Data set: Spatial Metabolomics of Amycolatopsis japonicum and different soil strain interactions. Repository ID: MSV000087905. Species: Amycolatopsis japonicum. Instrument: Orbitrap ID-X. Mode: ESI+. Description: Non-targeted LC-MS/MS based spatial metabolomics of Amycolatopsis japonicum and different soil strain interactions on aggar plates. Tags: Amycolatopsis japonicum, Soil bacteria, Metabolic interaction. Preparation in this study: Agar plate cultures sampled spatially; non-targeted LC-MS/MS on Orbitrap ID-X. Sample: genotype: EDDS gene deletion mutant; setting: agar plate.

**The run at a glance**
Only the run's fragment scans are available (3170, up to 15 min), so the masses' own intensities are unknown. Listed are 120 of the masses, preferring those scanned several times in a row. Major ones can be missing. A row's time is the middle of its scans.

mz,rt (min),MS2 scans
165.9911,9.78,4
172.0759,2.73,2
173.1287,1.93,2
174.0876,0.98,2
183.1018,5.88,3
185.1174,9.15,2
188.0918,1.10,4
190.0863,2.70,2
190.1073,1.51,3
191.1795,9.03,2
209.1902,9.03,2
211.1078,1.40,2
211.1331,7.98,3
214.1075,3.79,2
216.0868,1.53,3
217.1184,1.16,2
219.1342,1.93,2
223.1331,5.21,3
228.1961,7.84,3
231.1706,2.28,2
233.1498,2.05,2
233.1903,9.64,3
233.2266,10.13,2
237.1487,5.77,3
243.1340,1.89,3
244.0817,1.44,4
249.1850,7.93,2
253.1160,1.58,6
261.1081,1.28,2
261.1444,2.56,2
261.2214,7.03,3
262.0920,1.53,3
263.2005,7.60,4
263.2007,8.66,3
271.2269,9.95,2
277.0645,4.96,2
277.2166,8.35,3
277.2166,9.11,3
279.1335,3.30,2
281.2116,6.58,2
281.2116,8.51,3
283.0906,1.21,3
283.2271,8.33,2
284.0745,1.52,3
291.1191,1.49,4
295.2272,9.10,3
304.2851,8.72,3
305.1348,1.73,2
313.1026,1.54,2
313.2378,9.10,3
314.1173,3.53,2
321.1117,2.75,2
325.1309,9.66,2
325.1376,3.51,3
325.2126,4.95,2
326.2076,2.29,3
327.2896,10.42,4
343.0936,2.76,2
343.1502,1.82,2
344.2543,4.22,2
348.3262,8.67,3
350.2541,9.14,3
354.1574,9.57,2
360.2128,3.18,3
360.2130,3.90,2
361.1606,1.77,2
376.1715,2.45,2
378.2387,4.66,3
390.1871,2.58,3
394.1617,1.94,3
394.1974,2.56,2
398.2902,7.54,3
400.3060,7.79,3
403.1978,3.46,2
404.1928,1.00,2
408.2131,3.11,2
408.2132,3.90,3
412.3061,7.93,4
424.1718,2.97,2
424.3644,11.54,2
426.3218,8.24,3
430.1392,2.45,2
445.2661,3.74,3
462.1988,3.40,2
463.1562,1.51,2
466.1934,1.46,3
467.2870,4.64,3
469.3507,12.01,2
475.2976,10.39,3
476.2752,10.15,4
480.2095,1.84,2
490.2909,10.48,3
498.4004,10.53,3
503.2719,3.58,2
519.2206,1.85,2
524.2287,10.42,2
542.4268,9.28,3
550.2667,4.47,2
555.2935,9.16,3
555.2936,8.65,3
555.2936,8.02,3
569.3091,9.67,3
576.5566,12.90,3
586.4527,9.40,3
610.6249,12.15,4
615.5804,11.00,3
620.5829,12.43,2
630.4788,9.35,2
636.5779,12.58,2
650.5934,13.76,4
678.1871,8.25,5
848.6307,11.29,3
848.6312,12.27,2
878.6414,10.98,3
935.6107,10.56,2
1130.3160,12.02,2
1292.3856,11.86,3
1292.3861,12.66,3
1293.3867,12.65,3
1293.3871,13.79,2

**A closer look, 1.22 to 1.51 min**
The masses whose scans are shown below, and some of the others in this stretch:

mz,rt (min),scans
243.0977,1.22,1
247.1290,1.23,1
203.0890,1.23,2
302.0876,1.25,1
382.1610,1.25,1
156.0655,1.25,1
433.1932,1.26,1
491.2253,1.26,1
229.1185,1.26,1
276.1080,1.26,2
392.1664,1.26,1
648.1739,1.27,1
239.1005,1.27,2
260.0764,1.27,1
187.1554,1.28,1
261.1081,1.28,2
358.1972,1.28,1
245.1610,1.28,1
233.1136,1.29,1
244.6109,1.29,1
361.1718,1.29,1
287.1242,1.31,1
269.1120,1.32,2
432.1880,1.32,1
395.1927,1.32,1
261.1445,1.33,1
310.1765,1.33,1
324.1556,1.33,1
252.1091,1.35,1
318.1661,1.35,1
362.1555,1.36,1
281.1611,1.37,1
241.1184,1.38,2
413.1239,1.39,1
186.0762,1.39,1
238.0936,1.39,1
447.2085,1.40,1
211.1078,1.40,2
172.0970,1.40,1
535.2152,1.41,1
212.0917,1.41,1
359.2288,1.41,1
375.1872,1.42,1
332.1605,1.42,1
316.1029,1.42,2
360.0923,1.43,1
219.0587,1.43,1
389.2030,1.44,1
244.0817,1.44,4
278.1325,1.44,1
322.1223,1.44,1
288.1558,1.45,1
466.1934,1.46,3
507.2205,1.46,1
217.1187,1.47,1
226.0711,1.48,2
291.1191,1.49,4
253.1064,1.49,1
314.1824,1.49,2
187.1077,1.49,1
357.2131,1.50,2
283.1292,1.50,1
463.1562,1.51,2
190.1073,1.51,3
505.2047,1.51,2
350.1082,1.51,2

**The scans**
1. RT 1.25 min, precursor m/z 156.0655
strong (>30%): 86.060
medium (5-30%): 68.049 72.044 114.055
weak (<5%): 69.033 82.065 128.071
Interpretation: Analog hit: 5-aminolevulinic acid | NCC(=O)CCC(=O)O | [M+H-H2O]+ | delta +42.0106 | +C2H2O. Ion formula C7H10NO3+. Likely change: an acetyl group added. The link is tentative.
Peaks: 68.049 C4H6N+ | 69.033 C4H5O+ | 72.044 C3H6NO+ | 86.060 C4H8NO+ | 114.055 C5H8NO2+ | 128.071 C6H10NO2+

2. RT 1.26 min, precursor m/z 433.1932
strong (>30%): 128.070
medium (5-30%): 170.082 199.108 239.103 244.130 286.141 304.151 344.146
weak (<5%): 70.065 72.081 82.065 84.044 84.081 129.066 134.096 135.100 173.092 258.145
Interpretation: Ion formula C17H29N4O9+; adduct and structure open. Another ion of the same compound would help confirm this.
Peaks: 128.070 C6H10NO2+ | 170.082 C8H12NO3+ | 173.092 C7H13N2O3+ | 199.108 C9H15N2O3+ | 239.103 C11H15N2O4+ | 244.130 C10H18N3O4+ | 344.146 C14H22N3O7+

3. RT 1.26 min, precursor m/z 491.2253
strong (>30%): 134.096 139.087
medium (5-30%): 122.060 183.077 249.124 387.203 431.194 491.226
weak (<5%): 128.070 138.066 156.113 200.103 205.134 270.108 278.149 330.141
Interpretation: Low-mass fragments fit 139.087 C7H11N2O+, 134.096 C9H12N+, 122.060 C7H8NO+. Formula candidates: C22H31N6O7+ 0.13.

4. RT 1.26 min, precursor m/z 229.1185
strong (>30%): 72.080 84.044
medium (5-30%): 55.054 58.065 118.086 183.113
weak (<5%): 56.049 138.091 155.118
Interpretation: Ion formula C10H17N2O4+; adduct and structure open. Likely class: Carboxylic acids and derivatives.
Peaks: 55.054 C4H7+ | 58.065 C3H8N+ | 72.080 C4H10N+ | 84.044 C4H6NO+ | 118.086 C5H12NO2+ | 138.091 C8H12NO+ | 183.113 C9H15N2O2+
Ranked candidates for C10H16N2O4 [M+H]+: Pyroglutamylvaline, CC(C)C(NC(=O)C1CCC(=O)N1)C(=O)O, p=0.29 | 3-(3,6-dioxo-5-propan-2-ylpiperazin-2-yl)propanoic acid, CC(C)C1NC(=O)C(CCC(=O)O)NC1=O, p=0.07 | other, p=0.64

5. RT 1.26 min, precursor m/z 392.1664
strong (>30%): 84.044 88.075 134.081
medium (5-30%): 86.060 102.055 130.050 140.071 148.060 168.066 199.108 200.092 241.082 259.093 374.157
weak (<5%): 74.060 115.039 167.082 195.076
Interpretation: C15H26N3O9+; most likely C15H25N3O9 as [M+H]+. No structure assigned.
Peaks: 84.044 C4H6NO+ | 86.060 C4H8NO+ | 88.075 C4H10NO+ | 102.055 C4H8NO2+ | 115.039 C5H7O3+ | 130.050 C5H8NO3+ | 134.081 C5H12NO3+ | 140.071 C7H10NO2+ | 148.060 C5H10NO4+ | 168.066 C8H10NO3+ | 199.108 C9H15N2O3+ | 200.092 C9H14NO4+ | 241.082 C10H13N2O5+ | 259.093 C10H15N2O6+ | 374.157 C15H24N3O8+

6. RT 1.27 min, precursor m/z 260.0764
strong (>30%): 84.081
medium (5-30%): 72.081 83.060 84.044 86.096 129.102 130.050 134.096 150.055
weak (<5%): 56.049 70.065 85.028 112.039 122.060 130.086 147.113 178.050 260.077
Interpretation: Tentative composition C10H14NO7+. Likely class: Carboxylic acids and derivatives.
Peaks: 72.081 C4H10N+ | 84.044 C4H6NO+ | 84.081 C5H10N+ | 85.028 C4H5O2+ | 122.060 C7H8NO+ | 130.050 C5H8NO3+ | 130.086 C6H12NO2+ | 150.055 C8H8NO2+ | 178.050 C9H8NO3+ | 260.077 C10H14NO7+ precursor
Ranked candidates for C10H13NO7 [M+H]+: O=C(O)CCC(C(=O)O)n1c(O)cc(CO)c1O (in silico), p=0.06 | 2-(4-carboxy-2-oxopyrrolidin-1-yl)pentanedioic acid, O=C(O)CCC(C(=O)O)N1CC(C(=O)O)CC1=O, p=0.04 | O=C(O)CCC(C(=O)O)N1C(=O)CCC1C(=O)O (in silico), p=0.03 | other, p=0.87

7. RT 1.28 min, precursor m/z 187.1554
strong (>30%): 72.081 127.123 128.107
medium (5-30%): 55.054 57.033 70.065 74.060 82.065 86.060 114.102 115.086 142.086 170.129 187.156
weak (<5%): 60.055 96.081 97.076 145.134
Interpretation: C8H19N4O+; most likely C8H18N4O as [M+H]+. No structure assigned. Likely class: Carboxylic acids and derivatives.
Peaks: 55.054 C4H7+ | 57.033 C3H5O+ | 70.065 C4H8N+ | 72.081 C4H10N+ | 74.060 C3H8NO+ | 82.065 C5H8N+ | 86.060 C4H8NO+ | 97.076 C5H9N2+ | 114.102 C5H12N3+ | 115.086 C5H11N2O+ | 127.123 C7H15N2+ | 128.107 C7H14NO+ | 170.129 C8H16N3O+ | 187.156 C8H19N4O+ precursor
Ranked candidates for C8H18N4O [M+H]+: C3:0 Agmatine, CCC(=O)NCCCCNC(=N)N, p=0.36 | CC(=O)CNCCCCNC(=N)N, p=0.12 | CCC(=O)NC(=N)NCCCCN (in silico), p=0.04 | other, p=0.48

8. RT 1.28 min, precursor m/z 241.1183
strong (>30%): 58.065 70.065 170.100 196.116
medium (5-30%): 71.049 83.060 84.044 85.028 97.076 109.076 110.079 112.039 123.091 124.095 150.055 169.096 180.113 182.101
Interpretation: Tentative composition C11H17N2O4+.
Peaks: 58.065 C3H8N+ | 70.065 C4H8N+ | 71.049 C4H7O+ | 83.060 C4H7N2+ | 84.044 C4H6NO+ | 85.028 C4H5O2+ | 97.076 C5H9N2+ | 109.076 C6H9N2+ | 112.039 C5H6NO2+ | 123.091 C7H11N2+ | 150.055 C8H8NO2+

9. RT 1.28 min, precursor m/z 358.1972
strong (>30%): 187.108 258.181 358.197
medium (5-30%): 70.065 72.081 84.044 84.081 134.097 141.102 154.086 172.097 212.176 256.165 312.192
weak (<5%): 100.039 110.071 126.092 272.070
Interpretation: Ion formula C16H28N3O6+; adduct and structure open.
Peaks: 70.065 C4H8N+ | 72.081 C4H10N+ | 84.044 C4H6NO+ | 84.081 C5H10N+ | 100.039 C4H6NO2+ | 110.071 C5H8N3+ | 126.092 C7H12NO+ | 134.097 C9H12N+ | 141.102 C7H13N2O+ | 154.086 C8H12NO2+ | 172.097 C8H14NO3+ | 187.108 C8H15N2O3+ | 212.176 C11H22N3O+ | 256.165 C12H22N3O3+ | 258.181 C12H24N3O3+ | 312.192 C15H26N3O4+ | 358.197 C16H28N3O6+ precursor

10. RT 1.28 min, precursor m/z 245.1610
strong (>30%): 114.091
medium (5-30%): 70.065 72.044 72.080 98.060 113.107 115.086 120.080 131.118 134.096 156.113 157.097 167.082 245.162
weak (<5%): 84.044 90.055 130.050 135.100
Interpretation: C10H21N4O3+; most likely C10H20N4O3 as [M+H]+. No structure assigned. Likely class: Carboxylic acids and derivatives.
Peaks: 70.065 C4H8N+ | 72.044 C3H6NO+ | 72.080 C4H10N+ | 84.044 C4H6NO+ | 98.060 C5H8NO+ | 113.107 C6H13N2+ | 114.091 C6H12NO+ | 115.086 C5H11N2O+ | 120.080 C8H10N+ | 131.118 C6H15N2O+ | 134.096 C9H12N+ | 156.113 C7H14N3O+ | 157.097 C7H13N2O2+ | 167.082 C8H11N2O2+ | 245.162 C10H21N4O3+ precursor

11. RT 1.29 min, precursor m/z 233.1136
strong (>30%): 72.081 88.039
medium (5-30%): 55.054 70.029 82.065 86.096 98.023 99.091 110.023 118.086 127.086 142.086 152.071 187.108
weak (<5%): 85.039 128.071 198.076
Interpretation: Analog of aspartylleucine (CC(C)CC(NC(=O)C(N)CC(=O)O)C(=O)O); mass difference -14.0157, -CH2. Likely C9H16N2O5, observed as [M+H]+. The formula is firmer than the structure.
Peaks: 55.054 C4H7+ | 70.029 C3H4NO+ | 72.081 C4H10N+ | 85.039 C3H5N2O+ | 86.096 C5H12N+ | 88.039 C3H6NO2+ | 98.023 C4H4NO2+ | 99.091 C5H11N2+ | 110.023 C5H4NO2+ | 118.086 C5H12NO2+ | 127.086 C6H11N2O+ | 142.086 C7H12NO2+ | 152.071 C8H10NO2+ | 187.108 C8H15N2O3+ | 198.076 C9H12NO4+

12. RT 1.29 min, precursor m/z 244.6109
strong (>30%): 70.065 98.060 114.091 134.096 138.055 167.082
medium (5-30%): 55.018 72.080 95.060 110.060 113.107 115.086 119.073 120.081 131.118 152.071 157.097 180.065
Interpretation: No confident match or formula.

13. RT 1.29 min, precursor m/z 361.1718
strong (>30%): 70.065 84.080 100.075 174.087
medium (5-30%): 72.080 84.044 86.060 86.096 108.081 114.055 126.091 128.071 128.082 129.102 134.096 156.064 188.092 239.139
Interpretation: Tentative composition C14H25N4O7+. This scan alone may not settle the call.
Peaks: 70.065 C4H8N+ | 72.080 C4H10N+ | 84.044 C4H6NO+ | 84.080 C5H10N+ | 86.060 C4H8NO+ | 86.096 C5H12N+ | 100.075 C5H10NO+ | 108.081 C7H10N+ | 114.055 C5H8NO2+ | 126.091 C7H12NO+ | 128.071 C6H10NO2+ | 128.082 C5H10N3O+ | 129.102 C6H13N2O+ | 134.096 C9H12N+ | 174.087 C6H12N3O3+ | 188.092 C8H14NO4+ | 239.139 C12H19N2O3+

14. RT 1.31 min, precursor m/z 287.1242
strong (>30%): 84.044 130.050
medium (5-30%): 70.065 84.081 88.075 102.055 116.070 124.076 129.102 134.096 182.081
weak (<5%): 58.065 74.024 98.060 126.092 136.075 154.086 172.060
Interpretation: C12H19N2O6+; most likely C12H18N2O6 as [M+H]+. No structure assigned.
Peaks: 70.065 C4H8N+ | 84.044 C4H6NO+ | 84.081 C5H10N+ | 88.075 C4H10NO+ | 98.060 C5H8NO+ | 102.055 C4H8NO2+ | 116.070 C5H10NO2+ | 124.076 C7H10NO+ | 129.102 C6H13N2O+ | 130.050 C5H8NO3+ | 134.096 C9H12N+ | 154.086 C8H12NO2+ | 182.081 C9H12NO3+
Ranked candidates for C12H18N2O6 [M+H]+: CC(=O)NC(CCC(=O)N1CCCC1C(=O)O)C(=O)O (in silico), p=0.13 | other, p=0.87

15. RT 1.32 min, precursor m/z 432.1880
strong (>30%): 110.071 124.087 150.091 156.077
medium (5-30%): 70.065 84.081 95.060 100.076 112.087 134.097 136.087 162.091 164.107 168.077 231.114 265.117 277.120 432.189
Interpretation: Low-mass fragments fit 164.107 C10H14NO+, 156.077 C6H10N3O2+, 150.091 C9H12NO+, 136.087 C7H10N3+, 134.097 C9H12N+, 124.087 C6H10N3+, 112.087 C5H10N3+, 110.071 C5H8N3+, 100.076 C5H10NO+, 95.060 C5H7N2+, 84.081 C5H10N+, 70.065 C4H8N+. Often a marker: 110.071 (histidine immonium); isomers are possible. Formula candidates: C20H26N5O6+ 0.46.

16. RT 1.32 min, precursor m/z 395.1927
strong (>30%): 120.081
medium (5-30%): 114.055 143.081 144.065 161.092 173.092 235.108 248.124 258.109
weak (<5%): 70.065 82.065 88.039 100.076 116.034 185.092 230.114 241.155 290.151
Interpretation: C18H27N4O6+; most likely C18H26N4O6 as [M+H]+. No structure assigned. Likely class: Carboxylic acids and derivatives.
Peaks: 114.055 C5H8NO2+ | 120.081 C8H10N+ | 143.081 C6H11N2O2+ | 144.065 C6H10NO3+ | 161.092 C6H13N2O3+ | 173.092 C7H13N2O3+ | 235.108 C12H15N2O3+ | 248.124 C9H18N3O5+ | 258.109 C10H16N3O5+

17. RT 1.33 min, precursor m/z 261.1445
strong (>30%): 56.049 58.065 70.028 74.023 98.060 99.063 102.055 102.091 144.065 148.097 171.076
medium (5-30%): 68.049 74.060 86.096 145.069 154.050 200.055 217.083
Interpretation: C11H21N2O5+; most likely C11H20N2O5 as [M+H]+. No structure assigned. Likely class: Carboxylic acids and derivatives.
Peaks: 56.049 C3H6N+ | 58.065 C3H8N+ | 68.049 C4H6N+ | 70.028 C3H4NO+ | 74.023 C2H4NO2+ | 74.060 C3H8NO+ | 86.096 C5H12N+ | 98.060 C5H8NO+ | 102.055 C4H8NO2+ | 102.091 C5H12NO+ | 144.065 C6H10NO3+ | 148.097 C6H14NO3+ | 171.076 C7H11N2O3+ | 217.083 C8H13N2O5+

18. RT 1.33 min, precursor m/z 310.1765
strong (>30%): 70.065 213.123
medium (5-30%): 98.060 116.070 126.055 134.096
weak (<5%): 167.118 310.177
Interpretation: Likely Pro-Pro-Pro, O=C(O)C1CCCN1C(=O)C1CCCN1C(=O)C1CCCN1 or a close isomer (C15H23N3O4, [M+H]+). Likely class: Polypeptides.
Peaks: 70.065 C4H8N+ | 98.060 C5H8NO+ | 116.070 C5H10NO2+ | 126.055 C6H8NO2+ | 134.096 C9H12N+ | 213.123 C10H17N2O3+ | 310.177 C15H24N3O4+ precursor

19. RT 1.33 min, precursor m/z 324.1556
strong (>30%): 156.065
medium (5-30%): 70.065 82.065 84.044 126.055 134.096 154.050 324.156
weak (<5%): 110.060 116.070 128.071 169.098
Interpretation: Tentative composition C15H22N3O5+.
Peaks: 70.065 C4H8N+ | 82.065 C5H8N+ | 84.044 C4H6NO+ | 126.055 C6H8NO2+ | 134.096 C9H12N+ | 154.050 C7H8NO3+ | 156.065 C7H10NO3+ | 324.156 C15H22N3O5+ precursor

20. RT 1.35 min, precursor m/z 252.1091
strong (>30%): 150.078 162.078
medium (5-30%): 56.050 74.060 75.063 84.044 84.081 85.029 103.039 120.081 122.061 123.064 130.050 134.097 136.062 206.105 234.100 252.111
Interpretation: C10H14N5O3+; most likely C10H13N5O3 as [M+H]+. No structure assigned.
Peaks: 56.050 C3H6N+ | 74.060 C3H8NO+ | 84.044 C4H6NO+ | 84.081 C5H10N+ | 85.029 C4H5O2+ | 103.039 C4H7O3+ | 120.081 C8H10N+ | 122.061 C7H8NO+ | 130.050 C5H8NO3+ | 136.062 C5H6N5+ | 162.078 C7H8N5+ | 252.111 C10H14N5O3+ precursor

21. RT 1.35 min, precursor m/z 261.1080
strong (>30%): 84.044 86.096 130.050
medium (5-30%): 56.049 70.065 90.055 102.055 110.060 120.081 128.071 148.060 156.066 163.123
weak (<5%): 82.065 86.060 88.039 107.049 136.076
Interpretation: C10H17N2O6+; most likely C10H16N2O6 as [M+H]+. No structure assigned. Likely class: Carboxylic acids and derivatives.
Peaks: 56.049 C3H6N+ | 70.065 C4H8N+ | 82.065 C5H8N+ | 84.044 C4H6NO+ | 86.060 C4H8NO+ | 86.096 C5H12N+ | 90.055 C3H8NO2+ | 102.055 C4H8NO2+ | 110.060 C6H8NO+ | 120.081 C8H10N+ | 128.071 C6H10NO2+ | 130.050 C5H8NO3+ | 148.060 C5H10NO4+ | 156.066 C7H10NO3+
Ranked candidates for C10H16N2O6 [M+H]+: CC(=O)NC(CCC(=O)NC(C)C(=O)O)C(=O)O (in silico), p=0.18 | other, p=0.82

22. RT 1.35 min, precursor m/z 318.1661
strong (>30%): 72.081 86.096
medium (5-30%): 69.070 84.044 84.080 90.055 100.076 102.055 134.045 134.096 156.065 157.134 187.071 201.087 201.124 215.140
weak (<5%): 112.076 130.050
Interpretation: C13H24N3O6+; most likely C13H23N3O6 as [M+H]+. No structure assigned.
Peaks: 69.070 C5H9+ | 72.081 C4H10N+ | 84.044 C4H6NO+ | 84.080 C5H10N+ | 86.096 C5H12N+ | 90.055 C3H8NO2+ | 100.076 C5H10NO+ | 102.055 C4H8NO2+ | 112.076 C6H10NO+ | 130.050 C5H8NO3+ | 134.045 C4H8NO4+ | 134.096 C9H12N+ | 156.065 C7H10NO3+ | 157.134 C8H17N2O+ | 187.071 C7H11N2O4+ | 201.087 C8H13N2O4+ | 201.124 C9H17N2O3+ | 215.140 C10H19N2O3+

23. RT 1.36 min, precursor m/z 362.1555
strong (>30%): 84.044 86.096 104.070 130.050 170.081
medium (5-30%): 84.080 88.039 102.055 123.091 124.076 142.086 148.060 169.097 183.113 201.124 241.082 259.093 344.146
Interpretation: C14H24N3O8+; most likely C14H23N3O8 as [M+H]+. No structure assigned.
Peaks: 84.044 C4H6NO+ | 84.080 C5H10N+ | 86.096 C5H12N+ | 88.039 C3H6NO2+ | 102.055 C4H8NO2+ | 104.070 C4H10NO2+ | 123.091 C7H11N2+ | 124.076 C7H10NO+ | 130.050 C5H8NO3+ | 142.086 C7H12NO2+ | 148.060 C5H10NO4+ | 169.097 C8H13N2O2+ | 170.081 C8H12NO3+ | 183.113 C9H15N2O2+ | 201.124 C9H17N2O3+ | 241.082 C10H13N2O5+ | 259.093 C10H15N2O6+ | 344.146 C14H22N3O7+

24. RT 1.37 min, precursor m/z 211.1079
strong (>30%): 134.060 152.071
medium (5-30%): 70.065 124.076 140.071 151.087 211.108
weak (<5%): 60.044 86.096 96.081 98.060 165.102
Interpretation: [M+H]+ of C10H14N2O3; best candidate, uncertain: CC(=O)NCc1c(CO)cnc(C)c1O.
Peaks: 70.065 C4H8N+ | 86.096 C5H12N+ | 96.081 C6H10N+ | 124.076 C7H10NO+ | 134.060 C8H8NO+ | 140.071 C7H10NO2+ | 151.087 C8H11N2O+ | 152.071 C8H10NO2+ | 211.108 C10H15N2O3+ precursor
Ranked candidates for C10H14N2O3 [M+H]+: CC(=O)NCc1c(CO)cnc(C)c1O, p=0.60 | CC(=O)NCc1c(C)cc(C)n(O)c1=O, p=0.04 | other, p=0.36

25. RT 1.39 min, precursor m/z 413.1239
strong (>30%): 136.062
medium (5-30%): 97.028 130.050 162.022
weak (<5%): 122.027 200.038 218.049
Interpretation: C15H21N6O6S+; most likely C15H20N6O6S as [M+H]+. No structure assigned. Likely class: 5'-deoxyribonucleosides.
Peaks: 97.028 C5H5O2+ | 130.050 C5H8NO3+ | 136.062 C5H6N5+ | 162.022 C5H8NO3S+ | 200.038 C8H10NO3S+
Ranked candidates for C15H20N6O6S [M+H]+: CC(=O)NC(CSCC1OC(n2cnc3c(N)ncnc32)C(O)C1O)C(=O)O (in silico), p=0.22 | other, p=0.78

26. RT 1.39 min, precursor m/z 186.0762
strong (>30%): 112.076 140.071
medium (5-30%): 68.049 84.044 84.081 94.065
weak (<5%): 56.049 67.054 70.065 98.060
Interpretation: C8H12NO4+; most likely C8H11NO4 as [M+H]+. No structure assigned.
Peaks: 56.049 C3H6N+ | 68.049 C4H6N+ | 70.065 C4H8N+ | 84.044 C4H6NO+ | 84.081 C5H10N+ | 94.065 C6H8N+ | 112.076 C6H10NO+ | 140.071 C7H10NO2+
Ranked candidates for C8H11NO4 [M+H]+: CC(=O)CN1C(=O)CCC1C(=O)O (in silico), p=0.09 | 1-(2-oxopropanoyl)pyrrolidine-2-carboxylic acid, CC(=O)C(=O)N1CCCC1C(=O)O, p=0.05 | other, p=0.86

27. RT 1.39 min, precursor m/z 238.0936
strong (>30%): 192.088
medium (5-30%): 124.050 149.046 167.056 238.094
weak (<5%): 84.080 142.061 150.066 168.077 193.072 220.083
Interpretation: C9H12N5O3+; most likely C9H11N5O3 as [M+H]+. No structure assigned.
Peaks: 124.050 C5H6N3O+ | 149.046 C6H5N4O+ | 167.056 C6H7N4O2+ | 192.088 C8H10N5O+ | 238.094 C9H12N5O3+ precursor

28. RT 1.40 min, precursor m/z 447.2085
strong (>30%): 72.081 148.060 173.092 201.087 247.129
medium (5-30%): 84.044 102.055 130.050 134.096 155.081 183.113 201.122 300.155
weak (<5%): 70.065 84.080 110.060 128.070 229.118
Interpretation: C18H31N4O9+; most likely C18H30N4O9 as [M+H]+. No structure assigned.
Peaks: 72.081 C4H10N+ | 84.044 C4H6NO+ | 102.055 C4H8NO2+ | 130.050 C5H8NO3+ | 134.096 C9H12N+ | 148.060 C5H10NO4+ | 155.081 C7H11N2O2+ | 173.092 C7H13N2O3+ | 183.113 C9H15N2O2+ | 201.087 C8H13N2O4+ | 201.122 C9H17N2O3+ | 247.129 C10H19N2O5+ | 300.155 C13H22N3O5+
Ranked candidates for C18H30N4O9 [M+H]+: CC(N)C(=O)NC(CCC(=O)O)C(=O)NC(C(=O)NC(CCC(=O)O)C(=O)O)C(C)C (in silico), p=0.09 | CC(NC(=O)C(N)CCC(=O)O)C(=O)NC(C(=O)NC(CCC(=O)O)C(=O)O)C(C)C (in silico), p=0.03 | other, p=0.88

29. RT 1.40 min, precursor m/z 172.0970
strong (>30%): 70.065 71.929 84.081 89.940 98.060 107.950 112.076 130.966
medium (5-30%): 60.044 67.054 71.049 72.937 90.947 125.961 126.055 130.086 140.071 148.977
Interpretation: Ion formula C8H14NO3+; adduct and structure open.
Peaks: 60.044 C2H6NO+ | 67.054 C5H7+ | 70.065 C4H8N+ | 71.049 C4H7O+ | 84.081 C5H10N+ | 98.060 C5H8NO+ | 112.076 C6H10NO+ | 126.055 C6H8NO2+ | 130.086 C6H12NO2+ | 140.071 C7H10NO2+

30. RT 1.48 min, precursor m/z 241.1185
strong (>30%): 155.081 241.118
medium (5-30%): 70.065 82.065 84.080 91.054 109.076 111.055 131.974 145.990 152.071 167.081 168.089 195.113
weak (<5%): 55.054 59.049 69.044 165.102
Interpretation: Ion formula C11H17N2O4+; adduct and structure open.
Peaks: 55.054 C4H7+ | 59.049 C3H7O+ | 69.044 C3H5N2+ | 70.065 C4H8N+ | 82.065 C5H8N+ | 84.080 C5H10N+ | 91.054 C7H7+ | 109.076 C6H9N2+ | 111.055 C5H7N2O+ | 152.071 C8H10NO2+ | 155.081 C7H11N2O2+ | 165.102 C9H13N2O+ | 167.081 C8H11N2O2+ | 195.113 C10H15N2O2+ | 241.118 C11H17N2O4+ precursor

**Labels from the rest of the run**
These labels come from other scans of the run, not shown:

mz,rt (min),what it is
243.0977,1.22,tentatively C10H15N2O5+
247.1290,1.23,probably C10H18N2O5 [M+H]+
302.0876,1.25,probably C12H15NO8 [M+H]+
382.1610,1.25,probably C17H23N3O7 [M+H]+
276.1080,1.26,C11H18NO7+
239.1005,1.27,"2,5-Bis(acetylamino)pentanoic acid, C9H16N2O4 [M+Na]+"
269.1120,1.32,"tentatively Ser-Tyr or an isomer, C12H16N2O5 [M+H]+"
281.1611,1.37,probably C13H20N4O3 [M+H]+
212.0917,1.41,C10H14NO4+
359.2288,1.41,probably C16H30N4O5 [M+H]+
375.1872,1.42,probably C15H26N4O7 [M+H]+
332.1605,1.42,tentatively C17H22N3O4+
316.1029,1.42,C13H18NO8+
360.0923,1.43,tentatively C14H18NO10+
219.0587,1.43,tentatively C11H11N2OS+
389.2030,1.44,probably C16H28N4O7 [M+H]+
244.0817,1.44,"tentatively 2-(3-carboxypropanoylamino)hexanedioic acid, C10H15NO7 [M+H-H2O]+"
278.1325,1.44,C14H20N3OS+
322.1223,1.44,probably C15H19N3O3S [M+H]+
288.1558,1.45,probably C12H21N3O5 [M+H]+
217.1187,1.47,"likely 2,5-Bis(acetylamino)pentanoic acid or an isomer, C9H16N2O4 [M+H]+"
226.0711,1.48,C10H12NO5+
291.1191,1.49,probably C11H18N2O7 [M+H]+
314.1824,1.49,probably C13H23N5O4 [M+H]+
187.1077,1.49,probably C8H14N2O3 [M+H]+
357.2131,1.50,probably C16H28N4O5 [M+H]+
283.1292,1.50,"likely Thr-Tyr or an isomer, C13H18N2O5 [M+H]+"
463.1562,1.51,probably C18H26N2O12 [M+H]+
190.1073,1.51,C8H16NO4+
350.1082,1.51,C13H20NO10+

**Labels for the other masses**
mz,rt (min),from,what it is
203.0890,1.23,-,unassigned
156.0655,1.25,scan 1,C7H10NO3+
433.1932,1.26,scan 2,probably C17H29N4O9+
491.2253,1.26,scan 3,unassigned
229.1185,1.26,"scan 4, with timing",probably [M+H-H2O]+ of the molecule that gives 247.1290 (C10H18N2O5)
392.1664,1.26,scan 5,probably C15H25N3O9 [M+H]+
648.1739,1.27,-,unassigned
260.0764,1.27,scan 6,tentatively C10H14NO7+
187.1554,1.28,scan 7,probably C8H18N4O [M+H]+
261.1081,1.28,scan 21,probably C10H16N2O6 [M+H]+
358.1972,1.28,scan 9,C16H28N3O6+
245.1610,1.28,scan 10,probably C10H20N4O3 [M+H]+
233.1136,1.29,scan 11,probably C9H16N2O5 [M+H]+
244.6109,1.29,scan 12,unassigned
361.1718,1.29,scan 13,tentatively C14H25N4O7+
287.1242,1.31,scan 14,probably C12H18N2O6 [M+H]+
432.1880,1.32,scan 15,unassigned
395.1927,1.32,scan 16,probably C18H26N4O6 [M+H]+
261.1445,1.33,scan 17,probably C11H20N2O5 [M+H]+
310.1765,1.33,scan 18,"likely Pro-Pro-Pro or an isomer, C15H23N3O4 [M+H]+"
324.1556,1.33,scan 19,tentatively C15H22N3O5+
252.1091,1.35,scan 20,probably C10H13N5O3 [M+H]+
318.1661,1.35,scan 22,probably C13H23N3O6 [M+H]+
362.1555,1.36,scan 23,probably C14H23N3O8 [M+H]+
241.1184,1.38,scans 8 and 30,tentatively C11H17N2O4+
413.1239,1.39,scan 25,probably C15H20N6O6S [M+H]+
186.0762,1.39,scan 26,probably C8H11NO4 [M+H]+
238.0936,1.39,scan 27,probably C9H11N5O3 [M+H]+
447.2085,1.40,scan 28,probably C18H30N4O9 [M+H]+
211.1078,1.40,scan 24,"tentatively CC(=O)NCc1c(CO)cnc(C)c1O, C10H14N2O3 [M+H]+"
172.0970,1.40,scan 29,C8H14NO3+
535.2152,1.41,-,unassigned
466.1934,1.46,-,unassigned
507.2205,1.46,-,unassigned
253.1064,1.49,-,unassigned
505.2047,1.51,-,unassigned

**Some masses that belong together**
- At 1.23 min, 2 masses probably come from one molecule, C10H18N2O5: 247.1290 [M+H]+ and 229.1185 [M+H-H2O]+.